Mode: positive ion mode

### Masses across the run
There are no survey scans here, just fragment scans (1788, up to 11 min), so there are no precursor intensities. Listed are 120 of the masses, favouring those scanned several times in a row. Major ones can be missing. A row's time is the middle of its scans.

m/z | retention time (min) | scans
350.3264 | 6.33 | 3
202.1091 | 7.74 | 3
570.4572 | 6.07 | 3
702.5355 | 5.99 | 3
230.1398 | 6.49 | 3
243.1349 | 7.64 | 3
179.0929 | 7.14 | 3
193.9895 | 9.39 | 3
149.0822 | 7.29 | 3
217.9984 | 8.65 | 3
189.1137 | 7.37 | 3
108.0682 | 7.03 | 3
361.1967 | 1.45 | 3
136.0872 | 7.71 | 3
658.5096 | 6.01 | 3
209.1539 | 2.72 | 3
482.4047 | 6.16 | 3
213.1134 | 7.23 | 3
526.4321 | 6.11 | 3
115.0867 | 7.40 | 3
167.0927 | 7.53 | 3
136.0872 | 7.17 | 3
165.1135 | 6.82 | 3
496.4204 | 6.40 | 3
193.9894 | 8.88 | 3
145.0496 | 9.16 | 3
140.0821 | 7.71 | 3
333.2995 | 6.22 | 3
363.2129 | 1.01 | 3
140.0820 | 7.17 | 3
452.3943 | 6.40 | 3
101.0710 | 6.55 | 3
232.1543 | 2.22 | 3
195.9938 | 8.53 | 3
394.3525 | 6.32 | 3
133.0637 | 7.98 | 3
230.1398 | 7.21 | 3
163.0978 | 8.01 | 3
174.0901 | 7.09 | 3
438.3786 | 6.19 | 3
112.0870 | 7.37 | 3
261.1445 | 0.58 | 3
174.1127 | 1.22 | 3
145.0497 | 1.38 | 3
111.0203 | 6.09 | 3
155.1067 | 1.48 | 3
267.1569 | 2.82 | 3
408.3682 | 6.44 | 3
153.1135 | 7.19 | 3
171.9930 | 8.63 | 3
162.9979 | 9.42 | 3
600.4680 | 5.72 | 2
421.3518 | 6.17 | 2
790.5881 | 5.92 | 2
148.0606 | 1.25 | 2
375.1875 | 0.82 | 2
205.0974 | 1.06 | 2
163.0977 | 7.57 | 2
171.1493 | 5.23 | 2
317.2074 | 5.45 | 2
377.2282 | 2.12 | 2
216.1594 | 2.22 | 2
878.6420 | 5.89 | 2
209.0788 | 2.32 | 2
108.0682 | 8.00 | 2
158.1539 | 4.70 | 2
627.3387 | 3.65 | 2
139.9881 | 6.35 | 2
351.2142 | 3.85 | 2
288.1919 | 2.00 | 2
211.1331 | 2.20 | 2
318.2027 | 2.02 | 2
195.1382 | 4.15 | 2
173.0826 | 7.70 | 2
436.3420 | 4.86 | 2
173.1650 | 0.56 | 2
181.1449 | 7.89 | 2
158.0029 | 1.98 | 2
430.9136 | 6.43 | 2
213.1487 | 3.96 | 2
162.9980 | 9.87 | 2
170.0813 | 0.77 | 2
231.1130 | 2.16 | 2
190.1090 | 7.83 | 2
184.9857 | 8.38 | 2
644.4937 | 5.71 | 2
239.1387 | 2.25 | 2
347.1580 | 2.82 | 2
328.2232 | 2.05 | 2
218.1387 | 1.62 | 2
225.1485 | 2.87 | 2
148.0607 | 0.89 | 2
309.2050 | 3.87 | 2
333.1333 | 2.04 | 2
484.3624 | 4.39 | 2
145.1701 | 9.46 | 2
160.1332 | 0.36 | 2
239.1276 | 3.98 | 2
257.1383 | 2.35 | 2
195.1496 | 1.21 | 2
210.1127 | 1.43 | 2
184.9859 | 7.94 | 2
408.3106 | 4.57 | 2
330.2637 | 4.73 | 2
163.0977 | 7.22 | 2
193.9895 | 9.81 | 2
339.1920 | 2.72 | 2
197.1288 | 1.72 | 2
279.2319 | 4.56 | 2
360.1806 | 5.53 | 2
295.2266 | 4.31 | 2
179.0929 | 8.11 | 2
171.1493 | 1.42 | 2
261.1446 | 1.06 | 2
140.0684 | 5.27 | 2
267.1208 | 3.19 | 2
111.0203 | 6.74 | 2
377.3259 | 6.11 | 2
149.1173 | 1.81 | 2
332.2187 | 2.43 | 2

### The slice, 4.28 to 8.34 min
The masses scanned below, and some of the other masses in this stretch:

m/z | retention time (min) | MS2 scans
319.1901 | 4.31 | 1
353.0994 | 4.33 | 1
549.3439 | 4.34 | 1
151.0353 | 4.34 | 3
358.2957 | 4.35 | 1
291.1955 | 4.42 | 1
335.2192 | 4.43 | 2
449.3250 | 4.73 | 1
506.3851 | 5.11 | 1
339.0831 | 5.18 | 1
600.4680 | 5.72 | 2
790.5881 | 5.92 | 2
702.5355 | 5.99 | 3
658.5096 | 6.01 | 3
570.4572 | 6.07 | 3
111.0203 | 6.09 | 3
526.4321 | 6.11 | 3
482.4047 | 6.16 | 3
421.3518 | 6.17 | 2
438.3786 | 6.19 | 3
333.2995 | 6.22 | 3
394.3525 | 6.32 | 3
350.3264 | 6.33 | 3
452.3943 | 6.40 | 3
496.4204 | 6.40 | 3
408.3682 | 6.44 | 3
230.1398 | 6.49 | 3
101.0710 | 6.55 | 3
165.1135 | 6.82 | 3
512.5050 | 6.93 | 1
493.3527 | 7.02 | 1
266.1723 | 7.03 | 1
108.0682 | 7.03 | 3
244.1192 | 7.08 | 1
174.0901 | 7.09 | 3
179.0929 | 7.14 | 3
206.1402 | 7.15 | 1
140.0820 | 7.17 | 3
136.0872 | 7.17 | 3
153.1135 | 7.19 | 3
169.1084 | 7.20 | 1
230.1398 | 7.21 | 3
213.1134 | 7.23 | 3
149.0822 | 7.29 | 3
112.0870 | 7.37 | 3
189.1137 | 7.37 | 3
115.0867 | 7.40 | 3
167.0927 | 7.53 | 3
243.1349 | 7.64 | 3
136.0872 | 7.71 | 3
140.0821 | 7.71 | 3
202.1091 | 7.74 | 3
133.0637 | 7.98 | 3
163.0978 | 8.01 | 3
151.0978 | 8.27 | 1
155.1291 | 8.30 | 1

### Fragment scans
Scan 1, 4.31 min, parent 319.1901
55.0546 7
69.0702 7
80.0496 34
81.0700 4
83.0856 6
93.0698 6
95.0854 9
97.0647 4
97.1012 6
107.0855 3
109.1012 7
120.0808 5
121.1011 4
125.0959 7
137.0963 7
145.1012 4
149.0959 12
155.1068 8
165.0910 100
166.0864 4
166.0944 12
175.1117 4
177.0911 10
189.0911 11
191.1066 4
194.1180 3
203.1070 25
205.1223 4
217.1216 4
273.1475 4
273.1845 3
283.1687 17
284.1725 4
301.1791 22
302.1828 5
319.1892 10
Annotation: Ion C19H27O4+, likely [M+H]+ of C19H26O4; structure open. (p = 0.83).
Peaks:
  319.1892 C19H27O4+ (precursor)
  301.1791 C19H25O3+ (H2O lost)
  283.1687 C19H23O2+ (2 H2O lost)
  273.1475 C17H21O3+ (C2H6O lost)
  205.1223 C13H17O2+
  203.1070 C13H15O2+
  189.0911 C12H13O2+
  177.0911 C11H13O2+
  165.0910 C10H13O2+
  155.1068 C9H15O2+
  149.0959 C10H13O+
  145.1012 C11H13+
  137.0963 C9H13O+
  125.0959 C8H13O+
  109.1012 C8H13+
  97.1012 C7H13+
  97.0647 C6H9O+
  95.0854 C7H11+
  93.0698 C7H9+
  83.0856 C6H11+
  81.0700 C6H9+
  69.0702 C5H9+
  55.0546 C4H7+
Ranked candidates for C19H26O4 [M+H]+:
  Cc1c(C)c2c(c(C)c1O)C=CC(C)(CCCC(C)C(=O)O)O2 (in silico): 0.12
  none of these: 0.88

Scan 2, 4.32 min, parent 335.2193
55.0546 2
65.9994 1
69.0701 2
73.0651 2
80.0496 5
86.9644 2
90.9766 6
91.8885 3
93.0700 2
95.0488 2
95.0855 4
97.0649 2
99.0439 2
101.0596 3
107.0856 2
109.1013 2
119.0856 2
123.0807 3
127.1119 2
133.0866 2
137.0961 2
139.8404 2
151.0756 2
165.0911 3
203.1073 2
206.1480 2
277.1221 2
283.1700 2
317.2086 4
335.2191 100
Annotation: Tentative composition C18H32NaO4+. A better scan would help confirm this. (p = 0.75).
Peaks:
  335.2191 C18H32NaO4+ (precursor)
  317.2086 C18H30NaO3+ (H2O lost)
  165.0911 C10H13O2+
  151.0756 C9H11O2+
  137.0961 C9H13O+
  127.1119 C8H15O+
  123.0807 C8H11O+
  119.0856 C9H11+
  109.1013 C8H13+
  107.0856 C8H11+
  101.0596 C5H9O2+
  99.0439 C5H7O2+
  97.0649 C6H9O+
  95.0855 C7H11+
  95.0488 C6H7O+
  93.0700 C7H9+
  73.0651 C4H9O+
  69.0701 C5H9+
  55.0546 C4H7+
Ranked candidates for C18H32O4 [M+Na]+:
  CCCCCC1OC1CC1OC1CCCCCCCC(=O)O: 0.12
  none of these: 0.88

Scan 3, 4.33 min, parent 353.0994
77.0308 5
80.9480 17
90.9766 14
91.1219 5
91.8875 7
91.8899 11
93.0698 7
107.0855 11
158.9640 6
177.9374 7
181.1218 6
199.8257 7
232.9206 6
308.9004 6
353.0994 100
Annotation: Tentative composition C18H18NaO6+. A better scan would help confirm this.

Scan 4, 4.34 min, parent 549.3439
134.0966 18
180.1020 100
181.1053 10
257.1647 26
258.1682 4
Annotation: Candidate ion formulas, none certain: C32H45N4O4+ 0.15. Fragments with one fitting formula: 134.0966 C9H12N+.

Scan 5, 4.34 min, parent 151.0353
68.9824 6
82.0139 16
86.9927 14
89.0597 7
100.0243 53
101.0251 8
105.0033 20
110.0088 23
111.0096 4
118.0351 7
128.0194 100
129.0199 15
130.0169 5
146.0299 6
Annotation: Reads as magnesium adduct ion (MgC5H7N2O2+). (p = 0.79)

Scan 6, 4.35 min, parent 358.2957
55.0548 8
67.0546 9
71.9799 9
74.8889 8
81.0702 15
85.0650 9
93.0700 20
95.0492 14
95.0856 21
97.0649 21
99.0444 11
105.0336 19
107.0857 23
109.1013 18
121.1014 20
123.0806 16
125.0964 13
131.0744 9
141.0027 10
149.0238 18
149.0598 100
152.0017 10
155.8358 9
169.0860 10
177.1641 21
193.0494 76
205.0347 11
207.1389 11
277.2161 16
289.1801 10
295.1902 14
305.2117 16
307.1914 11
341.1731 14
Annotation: Tentative composition C20H40NO4+. A better scan would help confirm this. (p = 0.83).
Peaks:
  277.2161 C18H29O2+
  177.1641 C13H21+
  169.0860 C9H13O3+
  149.0598 C9H9O2+
  125.0964 C8H13O+
  123.0806 C8H11O+
  121.1014 C9H13+
  109.1013 C8H13+
  107.0857 C8H11+
  105.0336 C7H5O+
  99.0444 C5H7O2+
  97.0649 C6H9O+
  95.0856 C7H11+
  95.0492 C6H7O+
  93.0700 C7H9+
  85.0650 C5H9O+
  81.0702 C6H9+
  67.0546 C5H7+
  55.0548 C4H7+

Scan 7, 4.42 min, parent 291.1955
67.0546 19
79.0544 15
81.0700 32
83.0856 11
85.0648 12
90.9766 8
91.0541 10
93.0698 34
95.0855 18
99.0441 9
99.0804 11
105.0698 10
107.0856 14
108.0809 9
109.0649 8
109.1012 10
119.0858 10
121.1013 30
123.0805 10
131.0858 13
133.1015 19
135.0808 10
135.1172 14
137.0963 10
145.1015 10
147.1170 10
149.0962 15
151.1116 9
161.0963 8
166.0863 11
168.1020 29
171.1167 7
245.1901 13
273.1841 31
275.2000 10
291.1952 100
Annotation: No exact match. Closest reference: FA 18:2;O3 ([M+H-2H2O]+ 293.2111), shifted by -2.0157 (-H2). Ion formula C18H27O3+. The link is tentative.
Peaks:
  291.1952 C18H27O3+ (precursor)
  273.1841 C18H25O2+ (H2O lost)
  245.1901 C17H25O+ (CH2O2 lost)
  171.1167 C13H15+
  161.0963 C11H13O+
  151.1116 C10H15O+
  149.0962 C10H13O+
  147.1170 C11H15+
  145.1015 C11H13+
  137.0963 C9H13O+
  135.1172 C10H15+
  135.0808 C9H11O+
  133.1015 C10H13+
  131.0858 C10H11+
  123.0805 C8H11O+
  121.1013 C9H13+
  119.0858 C9H11+
  109.1012 C8H13+
  109.0649 C7H9O+
  107.0856 C8H11+
  105.0698 C8H9+
  95.0855 C7H11+
  93.0698 C7H9+
  91.0541 C7H7+
  83.0856 C6H11+
  81.0700 C6H9+
  79.0544 C6H7+
  67.0546 C5H7+

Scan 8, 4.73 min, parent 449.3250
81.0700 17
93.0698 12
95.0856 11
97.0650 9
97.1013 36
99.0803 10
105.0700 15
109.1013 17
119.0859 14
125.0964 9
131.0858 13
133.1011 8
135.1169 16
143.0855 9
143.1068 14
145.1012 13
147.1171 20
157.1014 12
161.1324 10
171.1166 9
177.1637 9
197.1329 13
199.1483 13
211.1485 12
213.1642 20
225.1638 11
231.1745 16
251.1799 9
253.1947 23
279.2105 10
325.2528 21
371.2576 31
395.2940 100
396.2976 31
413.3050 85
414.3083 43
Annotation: Ion formula C27H45O5+; adduct and structure open. (p = 0.99).
Peaks:
  413.3050 C27H41O3+ (2 H2O lost)
  395.2940 C27H39O2+ (3 H2O lost)
  371.2576 C24H35O3+
  231.1745 C16H23O+
  225.1638 C17H21+
  213.1642 C16H21+
  211.1485 C16H19+
  199.1483 C15H19+
  197.1329 C15H17+
  177.1637 C13H21+
  171.1166 C13H15+
  161.1324 C12H17+
  157.1014 C12H13+
  147.1171 C11H15+
  145.1012 C11H13+
  143.1068 C8H15O2+
  143.0855 C11H11+
  135.1169 C10H15+
  133.1011 C10H13+
  131.0858 C10H11+
  125.0964 C8H13O+
  119.0859 C9H11+
  109.1013 C8H13+
  105.0700 C8H9+
  99.0803 C6H11O+
  97.1013 C7H13+
  97.0650 C6H9O+
  95.0856 C7H11+
  93.0698 C7H9+
  81.0700 C6H9+

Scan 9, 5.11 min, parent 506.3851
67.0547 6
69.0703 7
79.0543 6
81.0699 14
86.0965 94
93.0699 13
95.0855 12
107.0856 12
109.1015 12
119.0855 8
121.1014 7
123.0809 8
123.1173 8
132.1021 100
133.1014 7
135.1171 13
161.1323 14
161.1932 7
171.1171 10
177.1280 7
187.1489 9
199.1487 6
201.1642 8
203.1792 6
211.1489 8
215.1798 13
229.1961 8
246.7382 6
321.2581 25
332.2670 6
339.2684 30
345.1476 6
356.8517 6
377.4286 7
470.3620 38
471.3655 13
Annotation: Formula C30H51NO5, ion [M+H]+. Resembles Leucine conjugated chenodeoxycholic acid (CC(C)CC(NC(=O)CCC(C)C1CCC2C3C(O)CC4CC(O)CCC4(C)C3CCC12C)C(=O)O) but not peak for peak; possibly an isomer. Could also be Ile-CDCA (CCC(C)C(NC(=O)CCC(C)C1CCC2C3C(O)CC4CC(O)CCC4(C)C3CCC12C)C(=O)O).
Peaks:
  470.3620 C30H48NO3+ (2 H2O lost)
  229.1961 C17H25+
  215.1798 C16H23+
  211.1489 C16H19+
  203.1792 C15H23+
  201.1642 C15H21+
  199.1487 C15H19+
  187.1489 C14H19+
  177.1280 C12H17O+
  161.1323 C12H17+
  135.1171 C10H15+
  133.1014 C10H13+
  132.1021 C6H14NO2+
  121.1014 C9H13+
  119.0855 C9H11+
  109.1015 C8H13+
  107.0856 C8H11+
  95.0855 C7H11+
  93.0699 C7H9+
  86.0965 C5H12N+
  81.0699 C6H9+

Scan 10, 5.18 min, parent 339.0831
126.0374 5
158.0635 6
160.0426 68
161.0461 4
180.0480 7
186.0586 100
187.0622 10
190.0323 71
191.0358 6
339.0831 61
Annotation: Tentative: Pyochelin Methyl Ester (C15H18N2O3S2, [M+H]+), COC(=O)C1CSC(C2CSC(c3ccccc3O)=N2)N1C, or a close isomer.
Peaks:
  339.0831 C15H19N2O3S2+ (precursor)
  190.0323 C10H8NOS+
  186.0586 C8H12NO2S+
  180.0480 C9H10NOS+
  160.0426 C6H10NO2S+
  158.0635 C7H12NOS+
  126.0374 C6H8NS+

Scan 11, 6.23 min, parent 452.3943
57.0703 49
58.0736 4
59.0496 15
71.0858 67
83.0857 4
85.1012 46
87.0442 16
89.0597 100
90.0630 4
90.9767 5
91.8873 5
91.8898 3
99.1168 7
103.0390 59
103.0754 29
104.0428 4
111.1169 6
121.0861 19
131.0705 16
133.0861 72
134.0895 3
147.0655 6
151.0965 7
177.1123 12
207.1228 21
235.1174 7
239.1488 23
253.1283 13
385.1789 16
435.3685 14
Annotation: Ion C24H54NO6+, likely [M+NH4]+ of C24H50O6; structure open. (p = 0.92).
Peaks:
  435.3685 C24H51O6+ (NH3 lost)
  239.1488 C10H23O6+
  207.1228 C9H19O5+
  151.0965 C6H15O4+
  147.0655 C6H11O4+
  131.0705 C6H11O3+
  121.0861 C5H13O3+
  111.1169 C8H15+
  103.0754 C5H11O2+
  103.0390 C4H7O3+
  99.1168 C7H15+
  87.0442 C4H7O2+
  85.1012 C6H13+
  71.0858 C5H11+
  59.0496 C3H7O+
  57.0703 C4H9+
Ranked candidates for C24H50O6 [M+NH4]+:
  CCCCCCCCCCCCCCOCCOCCOCCOCCOCCO: 0.49
  none of these: 0.51

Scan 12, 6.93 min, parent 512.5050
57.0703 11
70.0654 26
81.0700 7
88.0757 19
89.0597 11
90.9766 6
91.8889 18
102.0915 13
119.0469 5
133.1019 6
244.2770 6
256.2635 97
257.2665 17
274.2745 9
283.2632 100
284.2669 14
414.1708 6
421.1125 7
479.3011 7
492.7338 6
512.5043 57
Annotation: Ion formula C32H66NO3+; adduct and structure open. (p = 0.99).
Peaks:
  512.5043 C32H66NO3+ (precursor)
  283.2632 C18H35O2+
  274.2745 C16H36NO2+
  256.2635 C16H34NO+
  133.1019 C10H13+
  102.0915 C5H12NO+
  88.0757 C4H10NO+
  81.0700 C6H9+
  70.0654 C4H8N+
  57.0703 C4H9+

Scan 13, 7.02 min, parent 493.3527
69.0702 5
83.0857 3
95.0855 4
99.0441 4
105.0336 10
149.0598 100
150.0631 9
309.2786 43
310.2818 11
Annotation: Ion C29H49O6+, likely [M+H]+ of C29H48O6; structure open. (p = 0.96).
Peaks:
  309.2786 C20H37O2+
  149.0598 C9H9O2+
  105.0336 C7H5O+
  69.0702 C5H9+
Ranked candidates for C29H48O6 [M+H]+:
  CCCCCCC(O)CCCCCCCCCCC(=O)OCCOCCOC(=O)c1ccccc1 (in silico): 0.20
  none of these: 0.80

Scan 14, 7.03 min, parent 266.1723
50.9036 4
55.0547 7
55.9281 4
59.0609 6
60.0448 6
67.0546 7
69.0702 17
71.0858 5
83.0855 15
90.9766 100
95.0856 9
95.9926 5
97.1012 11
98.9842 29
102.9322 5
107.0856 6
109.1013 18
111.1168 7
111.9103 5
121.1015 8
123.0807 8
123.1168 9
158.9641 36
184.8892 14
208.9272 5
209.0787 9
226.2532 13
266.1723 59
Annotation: Ion formula C13H25NNaO3+; adduct and structure open. Another ion of the same compound would help confirm this. Some main peaks are unassigned, so the spectrum may be mixed.

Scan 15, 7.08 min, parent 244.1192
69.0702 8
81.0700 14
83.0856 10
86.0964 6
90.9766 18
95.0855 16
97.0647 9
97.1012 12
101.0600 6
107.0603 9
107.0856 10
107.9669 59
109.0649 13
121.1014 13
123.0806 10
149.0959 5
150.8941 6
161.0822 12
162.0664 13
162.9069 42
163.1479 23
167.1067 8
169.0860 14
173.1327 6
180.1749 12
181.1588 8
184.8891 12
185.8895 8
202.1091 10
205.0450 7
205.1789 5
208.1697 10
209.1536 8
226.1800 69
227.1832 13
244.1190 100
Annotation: Mass differences fit C2H2O to 202.1091. Fragments with one fitting formula: 161.0822 C8H9N4+, 123.0806 C8H11O+, 121.1014 C9H13+, 109.0649 C7H9O+, 107.0856 C8H11+, 107.0603 C6H7N2+, 101.0600 C5H9O2+, 97.1012 C7H13+, 97.0647 C6H9O+, 95.0855 C7H11+, 86.0964 C5H12N+, 83.0856 C6H11+, 81.0700 C6H9+, 69.0702 C5H9+.

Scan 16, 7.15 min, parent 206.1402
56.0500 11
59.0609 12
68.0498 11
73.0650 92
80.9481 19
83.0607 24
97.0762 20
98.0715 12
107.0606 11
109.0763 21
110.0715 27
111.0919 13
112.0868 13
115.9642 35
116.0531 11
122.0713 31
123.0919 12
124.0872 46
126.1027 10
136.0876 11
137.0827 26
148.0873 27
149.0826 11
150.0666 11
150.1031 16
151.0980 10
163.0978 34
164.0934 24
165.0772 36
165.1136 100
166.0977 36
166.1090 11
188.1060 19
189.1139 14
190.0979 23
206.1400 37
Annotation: Ion formula C10H16N5+; adduct and structure open. Another ion of the same compound would help confirm this. (p = 0.96).
Peaks:
  206.1400 C10H16N5+ (precursor)
  189.1139 C10H13N4+ (NH3 lost)
  188.1060 C10H12N4+•
  166.1090 C7H12N5+ (C3H4 lost)
  165.1136 C8H13N4+ (C2H3N lost)
  164.0934 C7H10N5+ (C3H6 lost)
  163.0978 C8H11N4+ (C2H5N lost)
  151.0980 C7H11N4+ (C3H5N lost)
  150.1031 C8H12N3+ (C2H4N2 lost)
  149.0826 C7H9N4+ (C3H7N lost)
  148.0873 C8H10N3+ (C2H6N2 lost)
  137.0827 C6H9N4+ (C4H7N lost)
  136.0876 C7H10N3+ (C3H6N2 lost)
  126.1027 C6H12N3+ (C4H4N2 lost)
  124.0872 C6H10N3+ (C4H6N2 lost)
  123.0919 C7H11N2+ (C3H5N3 lost)
  122.0713 C6H8N3+ (C4H8N2 lost)
  112.0868 C5H10N3+ (C5H6N2 lost)
  111.0919 C6H11N2+ (C4H5N3 lost)
  110.0715 C5H8N3+ (C5H8N2 lost)
  109.0763 C6H9N2+ (C4H7N3 lost)
  107.0606 C6H7N2+ (C4H9N3 lost)
  98.0715 C4H8N3+
  97.0762 C5H9N2+
  83.0607 C4H7N2+
  68.0498 C4H6N+
  59.0609 C2H7N2+
  56.0500 C3H6N+

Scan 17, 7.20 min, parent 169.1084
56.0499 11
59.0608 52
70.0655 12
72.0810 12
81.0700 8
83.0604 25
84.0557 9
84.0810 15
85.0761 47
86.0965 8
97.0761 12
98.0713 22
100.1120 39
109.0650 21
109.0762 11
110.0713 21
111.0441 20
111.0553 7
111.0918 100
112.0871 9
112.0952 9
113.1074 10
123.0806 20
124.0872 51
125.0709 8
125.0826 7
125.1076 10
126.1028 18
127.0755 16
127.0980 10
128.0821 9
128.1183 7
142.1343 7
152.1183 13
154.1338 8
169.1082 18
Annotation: Ion formula C7H13N4O+; adduct and structure open. (p = 0.96).
Peaks:
  169.1082 C7H13N4O+ (precursor)
  128.0821 C5H10N3O+ (C2H3N lost)
  127.0980 C5H11N4+ (C2H2O lost)
  126.1028 C6H12N3+ (HNCO lost)
  125.0826 C5H9N4+ (C2H4O lost)
  125.0709 C6H9N2O+ (CH4N2 lost)
  124.0872 C6H10N3+ (CH3NO lost)
  113.1074 C6H13N2+ (CN2O lost)
  112.0871 C5H10N3+ (C2H3NO lost)
  111.0918 C6H11N2+ (CH2N2O lost)
  111.0553 C5H7N2O+ (C2H6N2 lost)
  110.0713 C5H8N3+ (C2H5NO lost)
  109.0762 C6H9N2+ (CH4N2O lost)
  98.0713 C4H8N3+ (C3H5NO lost)
  97.0761 C5H9N2+ (C2H4N2O lost)
  86.0965 C5H12N+ (C2HN3O lost)
  85.0761 C4H9N2+ (C3H4N2O lost)
  84.0810 C5H10N+ (C2H3N3O lost)
  84.0557 C3H6N3+ (C4H7NO lost)
  83.0604 C4H7N2+ (C3H6N2O lost)
  72.0810 C4H10N+ (C3H3N3O lost)
  70.0655 C4H8N+ (C3H5N3O lost)
  59.0608 C2H7N2+
  56.0499 C3H6N+

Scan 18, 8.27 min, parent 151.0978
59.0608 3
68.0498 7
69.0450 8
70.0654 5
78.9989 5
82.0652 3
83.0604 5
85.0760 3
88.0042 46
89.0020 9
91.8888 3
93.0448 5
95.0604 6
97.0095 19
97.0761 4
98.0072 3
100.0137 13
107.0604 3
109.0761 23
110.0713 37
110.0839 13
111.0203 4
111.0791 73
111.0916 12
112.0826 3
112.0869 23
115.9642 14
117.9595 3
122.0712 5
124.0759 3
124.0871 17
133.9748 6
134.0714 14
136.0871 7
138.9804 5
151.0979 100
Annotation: Ion formula C7H11N4+; adduct and structure open. (p = 0.96).
Peaks:
  151.0979 C7H11N4+ (precursor)
  134.0714 C7H8N3+ (NH3 lost)
  124.0871 C6H10N3+ (HCN lost)
  122.0712 C6H8N3+ (CH3N lost)
  112.0869 C5H10N3+ (C2HN lost)
  111.0916 C6H11N2+ (CN2 lost)
  110.0713 C5H8N3+ (C2H3N lost)
  109.0761 C6H9N2+ (CH2N2 lost)
  107.0604 C6H7N2+ (CH4N2 lost)
  97.0761 C5H9N2+ (C2H2N2 lost)
  95.0604 C5H7N2+ (C2H4N2 lost)
  93.0448 C5H5N2+ (C2H6N2 lost)
  83.0604 C4H7N2+ (C3H4N2 lost)
  82.0652 C5H8N+ (C2H3N3 lost)
  70.0654 C4H8N+ (C3H3N3 lost)
  69.0450 C3H5N2+ (C4H6N2 lost)
  68.0498 C4H6N+ (C3H5N3 lost)

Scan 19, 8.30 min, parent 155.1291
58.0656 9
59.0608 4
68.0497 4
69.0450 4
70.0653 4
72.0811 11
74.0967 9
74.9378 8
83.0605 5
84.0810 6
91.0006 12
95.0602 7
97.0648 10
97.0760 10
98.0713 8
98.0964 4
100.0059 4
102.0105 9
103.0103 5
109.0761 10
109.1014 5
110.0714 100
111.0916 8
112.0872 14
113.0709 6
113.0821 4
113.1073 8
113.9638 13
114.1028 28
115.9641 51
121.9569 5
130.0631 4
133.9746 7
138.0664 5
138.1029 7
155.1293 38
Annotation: Ion formula C7H15N4+; adduct and structure open. (p = 1.00).
Peaks:
  155.1293 C7H15N4+ (precursor)
  138.1029 C7H12N3+ (NH3 lost)
  114.1028 C5H12N3+ (C2H3N lost)
  113.1073 C6H13N2+ (CH2N2 lost)
  112.0872 C5H10N3+ (C2H5N lost)
  111.0916 C6H11N2+ (CH4N2 lost)
  110.0714 C5H8N3+ (C2H7N lost)
  109.0761 C6H9N2+ (CH6N2 lost)
  98.0713 C4H8N3+ (C3H7N lost)
  97.0760 C5H9N2+ (C2H6N2 lost)
  95.0602 C5H7N2+ (C2H8N2 lost)
  84.0810 C5H10N+ (C2H5N3 lost)
  83.0605 C4H7N2+ (C3H8N2 lost)
  74.0967 C4H12N+ (C3H3N3 lost)
  72.0811 C4H10N+ (C3H5N3 lost)
  70.0653 C4H8N+ (C3H7N3 lost)
  69.0450 C3H5N2+ (C4H10N2 lost)
  58.0656 C3H8N+ (C4H7N3 lost)

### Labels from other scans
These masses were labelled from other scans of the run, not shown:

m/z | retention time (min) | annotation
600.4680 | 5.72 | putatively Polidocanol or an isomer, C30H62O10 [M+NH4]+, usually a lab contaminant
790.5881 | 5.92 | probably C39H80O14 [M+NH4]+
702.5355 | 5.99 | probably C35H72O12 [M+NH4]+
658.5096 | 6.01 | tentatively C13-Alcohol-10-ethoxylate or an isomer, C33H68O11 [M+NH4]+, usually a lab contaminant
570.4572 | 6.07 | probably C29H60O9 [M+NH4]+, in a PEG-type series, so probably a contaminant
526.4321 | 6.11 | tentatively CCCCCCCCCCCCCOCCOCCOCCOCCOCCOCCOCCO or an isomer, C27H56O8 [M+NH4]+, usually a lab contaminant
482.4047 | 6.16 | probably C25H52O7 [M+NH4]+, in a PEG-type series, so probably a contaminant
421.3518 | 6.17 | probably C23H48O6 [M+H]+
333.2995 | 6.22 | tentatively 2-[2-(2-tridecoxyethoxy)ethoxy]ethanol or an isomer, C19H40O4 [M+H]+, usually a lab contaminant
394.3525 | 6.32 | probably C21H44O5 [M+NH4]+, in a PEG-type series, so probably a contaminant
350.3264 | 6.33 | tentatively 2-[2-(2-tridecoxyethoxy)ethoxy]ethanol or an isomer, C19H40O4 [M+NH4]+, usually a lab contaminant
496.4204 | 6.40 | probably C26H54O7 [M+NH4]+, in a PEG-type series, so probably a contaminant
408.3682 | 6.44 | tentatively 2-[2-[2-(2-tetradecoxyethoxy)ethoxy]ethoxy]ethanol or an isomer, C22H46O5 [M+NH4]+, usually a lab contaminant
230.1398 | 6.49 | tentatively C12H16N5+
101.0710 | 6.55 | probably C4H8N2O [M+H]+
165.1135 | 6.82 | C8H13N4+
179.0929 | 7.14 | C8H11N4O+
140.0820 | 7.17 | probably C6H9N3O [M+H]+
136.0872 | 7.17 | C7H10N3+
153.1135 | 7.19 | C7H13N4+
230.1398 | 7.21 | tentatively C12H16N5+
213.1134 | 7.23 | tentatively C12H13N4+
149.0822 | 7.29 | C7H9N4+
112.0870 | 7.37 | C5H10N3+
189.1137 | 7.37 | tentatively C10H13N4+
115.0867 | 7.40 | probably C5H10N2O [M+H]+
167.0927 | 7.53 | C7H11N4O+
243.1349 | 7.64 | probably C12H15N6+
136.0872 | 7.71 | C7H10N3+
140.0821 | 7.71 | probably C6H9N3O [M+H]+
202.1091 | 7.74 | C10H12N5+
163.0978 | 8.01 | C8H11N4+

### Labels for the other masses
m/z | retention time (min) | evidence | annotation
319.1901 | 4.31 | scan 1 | probably C19H26O4 [M+H]+
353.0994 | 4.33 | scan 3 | tentatively C18H18NaO6+
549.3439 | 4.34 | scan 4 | unassigned
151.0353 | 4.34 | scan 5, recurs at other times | probably a magnesium adduct ion (perhaps background, or a peak's tail)
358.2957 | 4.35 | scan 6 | tentatively C20H40NO4+
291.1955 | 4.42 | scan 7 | C18H27O3+
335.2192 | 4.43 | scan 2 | tentatively C18H32NaO4+
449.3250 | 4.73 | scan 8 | C27H45O5+
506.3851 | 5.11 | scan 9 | tentatively Leucine conjugated chenodeoxycholic acid or an isomer, C30H51NO5 [M+H]+
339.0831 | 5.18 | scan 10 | tentatively Pyochelin Methyl Ester or an isomer, C15H18N2O3S2 [M+H]+
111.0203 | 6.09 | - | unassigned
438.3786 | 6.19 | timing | probably [M+NH4]+ of the molecule that gives 421.3518 (C23H48O6)
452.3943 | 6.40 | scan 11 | probably C24H50O6 [M+NH4]+, in a PEG-type series, so probably a contaminant
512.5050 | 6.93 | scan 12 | C32H66NO3+
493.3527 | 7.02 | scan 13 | probably C29H48O6 [M+H]+
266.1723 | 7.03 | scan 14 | probably C13H25NNaO3+ (the spectrum may be mixed)
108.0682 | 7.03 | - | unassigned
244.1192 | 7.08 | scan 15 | unassigned
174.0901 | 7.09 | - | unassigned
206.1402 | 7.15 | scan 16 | probably C10H16N5+
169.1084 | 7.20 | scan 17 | C7H13N4O+
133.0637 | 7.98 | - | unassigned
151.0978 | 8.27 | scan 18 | C7H11N4+
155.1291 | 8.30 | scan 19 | C7H15N4+

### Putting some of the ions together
- At 6.17 min, 2 masses probably come from one molecule, C23H48O6: 421.3518 [M+H]+ and 438.3786 [M+NH4]+.